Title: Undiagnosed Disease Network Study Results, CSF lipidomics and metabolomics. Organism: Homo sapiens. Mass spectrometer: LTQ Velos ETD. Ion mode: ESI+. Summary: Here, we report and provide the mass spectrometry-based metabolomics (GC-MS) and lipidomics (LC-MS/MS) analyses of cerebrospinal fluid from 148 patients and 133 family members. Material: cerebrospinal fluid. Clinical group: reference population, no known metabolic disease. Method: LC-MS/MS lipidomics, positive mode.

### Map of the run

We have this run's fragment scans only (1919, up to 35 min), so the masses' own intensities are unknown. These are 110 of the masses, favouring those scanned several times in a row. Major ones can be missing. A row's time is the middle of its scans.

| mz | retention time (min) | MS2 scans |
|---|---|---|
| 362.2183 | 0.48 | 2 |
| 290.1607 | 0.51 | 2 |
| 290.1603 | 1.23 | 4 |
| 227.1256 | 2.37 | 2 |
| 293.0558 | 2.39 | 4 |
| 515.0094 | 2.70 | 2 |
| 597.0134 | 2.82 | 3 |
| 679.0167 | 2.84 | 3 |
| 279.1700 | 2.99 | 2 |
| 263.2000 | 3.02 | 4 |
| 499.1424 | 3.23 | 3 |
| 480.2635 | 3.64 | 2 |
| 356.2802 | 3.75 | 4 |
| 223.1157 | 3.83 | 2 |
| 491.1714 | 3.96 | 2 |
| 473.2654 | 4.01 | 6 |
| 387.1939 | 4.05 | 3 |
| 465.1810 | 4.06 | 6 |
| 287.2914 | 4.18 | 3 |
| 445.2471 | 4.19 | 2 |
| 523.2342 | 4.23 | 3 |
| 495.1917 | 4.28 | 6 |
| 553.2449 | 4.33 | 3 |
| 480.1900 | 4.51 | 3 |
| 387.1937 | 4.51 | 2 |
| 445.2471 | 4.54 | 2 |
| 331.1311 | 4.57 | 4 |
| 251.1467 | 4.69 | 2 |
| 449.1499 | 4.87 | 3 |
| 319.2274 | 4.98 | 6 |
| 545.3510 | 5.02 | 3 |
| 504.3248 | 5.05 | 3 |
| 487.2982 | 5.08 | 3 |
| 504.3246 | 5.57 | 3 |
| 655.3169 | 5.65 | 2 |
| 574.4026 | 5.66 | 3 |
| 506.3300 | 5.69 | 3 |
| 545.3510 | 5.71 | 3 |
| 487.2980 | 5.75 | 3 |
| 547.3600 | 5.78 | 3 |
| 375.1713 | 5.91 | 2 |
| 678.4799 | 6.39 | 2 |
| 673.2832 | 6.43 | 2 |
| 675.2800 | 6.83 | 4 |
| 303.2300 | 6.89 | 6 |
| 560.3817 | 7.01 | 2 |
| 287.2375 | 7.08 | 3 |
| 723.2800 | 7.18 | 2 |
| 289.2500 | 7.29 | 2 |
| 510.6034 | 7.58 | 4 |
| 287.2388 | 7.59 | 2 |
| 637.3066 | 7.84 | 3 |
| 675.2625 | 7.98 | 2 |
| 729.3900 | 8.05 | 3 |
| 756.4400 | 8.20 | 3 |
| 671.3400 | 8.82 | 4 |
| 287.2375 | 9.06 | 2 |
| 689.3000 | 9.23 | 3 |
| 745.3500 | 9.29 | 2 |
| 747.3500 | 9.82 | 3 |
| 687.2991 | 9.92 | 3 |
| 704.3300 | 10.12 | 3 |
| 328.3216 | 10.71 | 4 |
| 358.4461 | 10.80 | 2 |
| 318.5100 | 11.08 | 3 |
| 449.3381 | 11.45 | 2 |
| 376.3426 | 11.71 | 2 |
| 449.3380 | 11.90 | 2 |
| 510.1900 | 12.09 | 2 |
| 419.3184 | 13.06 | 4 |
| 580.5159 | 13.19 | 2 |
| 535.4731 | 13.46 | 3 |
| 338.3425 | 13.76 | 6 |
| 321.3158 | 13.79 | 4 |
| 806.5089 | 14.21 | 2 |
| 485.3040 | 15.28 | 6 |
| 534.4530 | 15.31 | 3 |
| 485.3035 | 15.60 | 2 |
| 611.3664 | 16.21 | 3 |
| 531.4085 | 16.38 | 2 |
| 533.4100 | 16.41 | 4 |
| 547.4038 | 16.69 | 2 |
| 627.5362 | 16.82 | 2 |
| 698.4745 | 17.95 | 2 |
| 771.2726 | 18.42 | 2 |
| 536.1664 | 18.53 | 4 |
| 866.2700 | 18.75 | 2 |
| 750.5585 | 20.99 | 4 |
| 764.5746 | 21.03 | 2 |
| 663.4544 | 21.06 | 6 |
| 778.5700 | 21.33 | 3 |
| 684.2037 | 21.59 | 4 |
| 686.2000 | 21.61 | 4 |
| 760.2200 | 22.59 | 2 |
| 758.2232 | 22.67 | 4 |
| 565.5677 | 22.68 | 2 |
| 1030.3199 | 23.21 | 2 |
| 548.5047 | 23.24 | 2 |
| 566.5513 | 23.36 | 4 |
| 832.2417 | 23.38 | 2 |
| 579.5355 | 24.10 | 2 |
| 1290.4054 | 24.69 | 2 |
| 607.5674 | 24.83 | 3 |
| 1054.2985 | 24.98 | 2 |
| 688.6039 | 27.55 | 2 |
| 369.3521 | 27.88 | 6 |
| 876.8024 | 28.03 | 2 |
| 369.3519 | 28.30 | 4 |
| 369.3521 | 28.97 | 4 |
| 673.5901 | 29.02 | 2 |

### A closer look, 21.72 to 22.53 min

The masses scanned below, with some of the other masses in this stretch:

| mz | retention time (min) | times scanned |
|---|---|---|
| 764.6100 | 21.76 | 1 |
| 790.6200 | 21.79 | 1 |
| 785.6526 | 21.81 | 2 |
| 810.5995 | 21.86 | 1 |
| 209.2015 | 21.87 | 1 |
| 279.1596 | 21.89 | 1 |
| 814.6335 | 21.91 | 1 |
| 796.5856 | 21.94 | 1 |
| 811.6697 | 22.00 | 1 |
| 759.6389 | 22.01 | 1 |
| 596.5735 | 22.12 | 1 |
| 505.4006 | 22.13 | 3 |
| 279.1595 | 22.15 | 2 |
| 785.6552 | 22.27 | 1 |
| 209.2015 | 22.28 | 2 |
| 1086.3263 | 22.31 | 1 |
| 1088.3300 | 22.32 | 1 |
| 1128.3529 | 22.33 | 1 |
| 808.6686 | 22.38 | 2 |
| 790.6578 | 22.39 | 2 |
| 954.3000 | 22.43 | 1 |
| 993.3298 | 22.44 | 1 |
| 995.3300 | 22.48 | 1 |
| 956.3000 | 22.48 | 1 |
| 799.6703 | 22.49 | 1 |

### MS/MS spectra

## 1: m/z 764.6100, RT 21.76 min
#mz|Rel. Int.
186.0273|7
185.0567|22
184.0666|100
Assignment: Best ion formula, uncertain: C42H85NO8P+. What was isolated is the M+2 isotope of that ion.

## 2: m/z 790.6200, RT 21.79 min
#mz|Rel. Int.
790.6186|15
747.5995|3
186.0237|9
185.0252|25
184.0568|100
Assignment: Best ion formula, uncertain: C47H84NO8+. A better scan would help confirm this.

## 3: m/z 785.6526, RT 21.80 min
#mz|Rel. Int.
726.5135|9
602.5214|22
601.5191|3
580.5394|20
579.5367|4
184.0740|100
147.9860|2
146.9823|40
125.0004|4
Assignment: Likely the lipid SM 40:2;O2 (C45H89N2O6P, [M+H]+). A better scan would help confirm this. Confidence 0.80.
Peak formulas, by exact mass:
184.0740: C5H15NO4P+

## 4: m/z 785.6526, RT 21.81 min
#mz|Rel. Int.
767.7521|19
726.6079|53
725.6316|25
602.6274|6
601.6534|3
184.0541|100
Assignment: Best ion formula, uncertain: C45H90N2O6P+. Some main peaks are unassigned, so the spectrum may be mixed.

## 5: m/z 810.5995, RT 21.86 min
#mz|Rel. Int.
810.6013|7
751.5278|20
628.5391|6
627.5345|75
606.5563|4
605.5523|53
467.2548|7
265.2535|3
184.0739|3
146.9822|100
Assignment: The ion is C44H86NNaO8P+. A better scan would help confirm this. Confidence 0.92.
Peak formulas, by exact mass:
146.9822: C2H5NaO4P+
467.2548: C23H41NaO6P+
605.5523: C39H73O4+
751.5278: C41H77NaO8P+ loss of C3H9N
810.6013: precursor

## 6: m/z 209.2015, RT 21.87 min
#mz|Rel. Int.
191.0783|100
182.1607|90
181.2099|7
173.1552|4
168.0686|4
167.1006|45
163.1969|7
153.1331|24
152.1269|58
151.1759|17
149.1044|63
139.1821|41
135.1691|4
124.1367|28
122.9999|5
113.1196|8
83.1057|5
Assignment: The ion is C13H25N2+. A better scan would help confirm this.

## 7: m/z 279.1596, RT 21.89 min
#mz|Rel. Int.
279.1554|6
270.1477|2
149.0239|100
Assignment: Likely formula C16H22O4 ([M+H]+, ion C16H23O4+). Confidence 0.78. Class: Benzene and substituted derivatives. A better scan would help confirm this.
Peak formulas, by exact mass:
149.0239: C8H5O3+
Chance of each structure for C16H22O4 [M+H]+:
Dibutyl phthalate, CCCCOC(=O)c1ccccc1C(=O)OCCCC: 0.31
Octyl hydrogen phthalate, CCCCCCCCOC(=O)c1ccccc1C(=O)O: 0.06
Diisobutyl phthalate, CC(C)COC(=O)c1ccccc1C(=O)OCC(C)C: 0.06
not listed: 0.57

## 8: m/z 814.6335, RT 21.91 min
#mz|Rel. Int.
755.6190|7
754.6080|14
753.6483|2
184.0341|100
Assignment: Best ion formula, uncertain: C46H89NO8P+.

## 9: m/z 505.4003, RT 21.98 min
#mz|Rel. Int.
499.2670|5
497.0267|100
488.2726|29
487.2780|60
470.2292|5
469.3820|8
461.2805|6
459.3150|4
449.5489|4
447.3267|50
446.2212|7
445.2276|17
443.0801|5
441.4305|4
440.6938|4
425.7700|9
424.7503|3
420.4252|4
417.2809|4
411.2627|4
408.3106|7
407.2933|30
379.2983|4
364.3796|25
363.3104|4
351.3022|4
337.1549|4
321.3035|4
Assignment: Best ion formula, uncertain: C30H53N2O4+. A better scan would help confirm this.

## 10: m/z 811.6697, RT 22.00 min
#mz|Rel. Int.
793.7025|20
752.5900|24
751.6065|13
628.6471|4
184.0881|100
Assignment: Likely the lipid SM 42:3;O2 (C47H91N2O6P, [M+H]+). A better scan would help confirm this. Confidence 0.76.
Peak formulas, by exact mass:
184.0881: C13H12O+•

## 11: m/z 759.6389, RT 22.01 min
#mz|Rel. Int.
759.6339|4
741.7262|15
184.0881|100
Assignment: Tentatively the lipid PE-Cer 41:1;O2 (C43H87N2O6P, [M+H]+). A better scan would help confirm this. Confidence 0.52.

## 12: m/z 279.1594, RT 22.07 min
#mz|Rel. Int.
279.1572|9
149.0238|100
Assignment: [M+H]+ of C16H22O4; a weak lead is Dibutyl phthalate, CCCCOC(=O)c1ccccc1C(=O)OCCCC or something close to it. Confidence 0.52. Class: Benzene and substituted derivatives.
Peak formulas, by exact mass:
149.0238: C8H5O3+
279.1572: precursor

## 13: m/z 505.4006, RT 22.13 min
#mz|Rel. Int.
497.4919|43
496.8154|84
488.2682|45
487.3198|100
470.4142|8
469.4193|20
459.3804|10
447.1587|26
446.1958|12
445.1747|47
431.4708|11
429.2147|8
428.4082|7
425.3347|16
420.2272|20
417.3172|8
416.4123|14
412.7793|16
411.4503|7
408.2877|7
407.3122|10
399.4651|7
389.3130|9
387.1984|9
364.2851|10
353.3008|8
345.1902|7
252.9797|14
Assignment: Best ion formula, uncertain: C30H53N2O4+. A better scan would help confirm this.

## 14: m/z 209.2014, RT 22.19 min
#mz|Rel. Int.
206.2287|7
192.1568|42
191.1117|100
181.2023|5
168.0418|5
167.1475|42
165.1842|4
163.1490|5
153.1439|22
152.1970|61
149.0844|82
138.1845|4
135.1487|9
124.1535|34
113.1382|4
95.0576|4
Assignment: The ion is C13H25N2+. A better scan would help confirm this.

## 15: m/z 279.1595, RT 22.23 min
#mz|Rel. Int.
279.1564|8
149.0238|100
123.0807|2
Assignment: [M+H]+ of C16H22O4; a weak lead is Dibutyl phthalate, CCCCOC(=O)c1ccccc1C(=O)OCCCC or something close to it. Confidence 0.52. Class: Benzene and substituted derivatives.
Peak formulas, by exact mass:
149.0238: C8H5O3+

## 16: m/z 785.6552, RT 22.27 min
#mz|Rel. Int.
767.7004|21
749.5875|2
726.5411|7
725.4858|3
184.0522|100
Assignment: Likely the lipid SM 40:2;O2 (C45H89N2O6P, [M+H]+). Confidence 0.79.

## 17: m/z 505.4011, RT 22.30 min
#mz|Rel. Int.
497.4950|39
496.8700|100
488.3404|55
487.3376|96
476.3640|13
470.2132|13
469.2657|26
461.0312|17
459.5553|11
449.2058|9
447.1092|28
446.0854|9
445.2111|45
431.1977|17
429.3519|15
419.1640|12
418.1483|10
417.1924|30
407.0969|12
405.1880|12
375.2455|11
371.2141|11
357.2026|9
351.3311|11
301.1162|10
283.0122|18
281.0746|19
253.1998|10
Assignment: Best ion formula, uncertain: C30H53N2O4+. A better scan would help confirm this.

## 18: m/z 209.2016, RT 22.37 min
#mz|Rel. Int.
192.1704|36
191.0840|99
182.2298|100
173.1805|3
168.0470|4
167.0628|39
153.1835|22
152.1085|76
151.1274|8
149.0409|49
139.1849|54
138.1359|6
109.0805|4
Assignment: The ion is C13H25N2+. A better scan would help confirm this.

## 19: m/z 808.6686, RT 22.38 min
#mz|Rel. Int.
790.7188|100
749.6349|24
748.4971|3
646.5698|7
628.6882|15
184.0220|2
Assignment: Best ion formula, uncertain: C48H90NO8+. A better scan would help confirm this. Some main peaks are unassigned, so the spectrum may be mixed.

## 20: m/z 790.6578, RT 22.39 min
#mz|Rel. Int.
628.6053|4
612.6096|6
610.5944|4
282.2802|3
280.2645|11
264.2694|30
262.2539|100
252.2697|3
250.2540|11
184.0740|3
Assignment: Tentatively the lipid HexCer 42:3;O2 (C48H89NO8, [M+H-H2O]+). Confidence 0.57.
Peak formulas, by exact mass:
250.2540: C17H32N+
262.2539: C18H32N+
264.2694: C18H34N+
280.2645: C18H34NO+
612.6096: C42H78NO+
628.6053: C42H78NO2+

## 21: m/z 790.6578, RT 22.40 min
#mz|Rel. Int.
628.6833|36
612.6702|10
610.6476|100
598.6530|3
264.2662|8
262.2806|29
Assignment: The ion is C48H88NO7+. A better scan would help confirm this.

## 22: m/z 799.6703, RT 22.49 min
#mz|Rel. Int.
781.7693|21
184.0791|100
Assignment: The ion is C46H92N2O6P+. Some main peaks are unassigned, so the spectrum may be mixed.

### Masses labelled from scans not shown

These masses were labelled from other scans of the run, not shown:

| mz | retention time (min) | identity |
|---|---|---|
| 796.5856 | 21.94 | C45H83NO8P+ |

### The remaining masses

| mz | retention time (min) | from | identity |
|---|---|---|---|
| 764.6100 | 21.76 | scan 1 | perhaps an isotope peak of C42H85NO8P+ |
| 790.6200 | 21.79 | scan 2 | tentatively C47H84NO8+ |
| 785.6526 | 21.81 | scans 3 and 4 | likely SM 40:2;O2, C45H89N2O6P [M+H]+ |
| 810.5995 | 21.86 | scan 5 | probably C44H86NNaO8P+ |
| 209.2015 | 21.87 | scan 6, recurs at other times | probably C13H25N2+ (perhaps background, or a peak's tail) |
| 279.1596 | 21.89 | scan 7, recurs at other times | probably C16H22O4 [M+H]+ (perhaps background, or a peak's tail) |
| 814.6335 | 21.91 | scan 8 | tentatively C46H89NO8P+ |
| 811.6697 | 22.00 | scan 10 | likely SM 42:3;O2, C47H91N2O6P [M+H]+ |
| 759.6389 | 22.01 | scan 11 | tentatively PE-Cer 41:1;O2, C43H87N2O6P [M+H]+ |
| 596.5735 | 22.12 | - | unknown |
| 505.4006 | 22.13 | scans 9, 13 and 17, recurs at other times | tentatively C30H53N2O4+ (perhaps background, or a peak's tail) |
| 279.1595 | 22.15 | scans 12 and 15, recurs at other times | tentatively Dibutyl phthalate or an isomer, C16H22O4 [M+H]+, usually a lab contaminant (perhaps background, or a peak's tail) |
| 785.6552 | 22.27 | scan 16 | likely SM 40:2;O2, C45H89N2O6P [M+H]+ |
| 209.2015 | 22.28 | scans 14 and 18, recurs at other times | probably C13H25N2+ (perhaps background, or a peak's tail) |
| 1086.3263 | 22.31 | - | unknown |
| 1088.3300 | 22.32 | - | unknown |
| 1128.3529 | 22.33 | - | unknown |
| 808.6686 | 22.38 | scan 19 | tentatively C48H90NO8+ (the spectrum may be mixed) |
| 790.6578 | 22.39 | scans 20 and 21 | tentatively HexCer 42:3;O2, C48H89NO8 [M+H-H2O]+ |
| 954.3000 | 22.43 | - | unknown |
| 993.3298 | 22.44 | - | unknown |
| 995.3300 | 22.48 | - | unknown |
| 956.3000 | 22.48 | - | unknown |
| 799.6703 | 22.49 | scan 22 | probably C46H92N2O6P+ (the spectrum may be mixed) |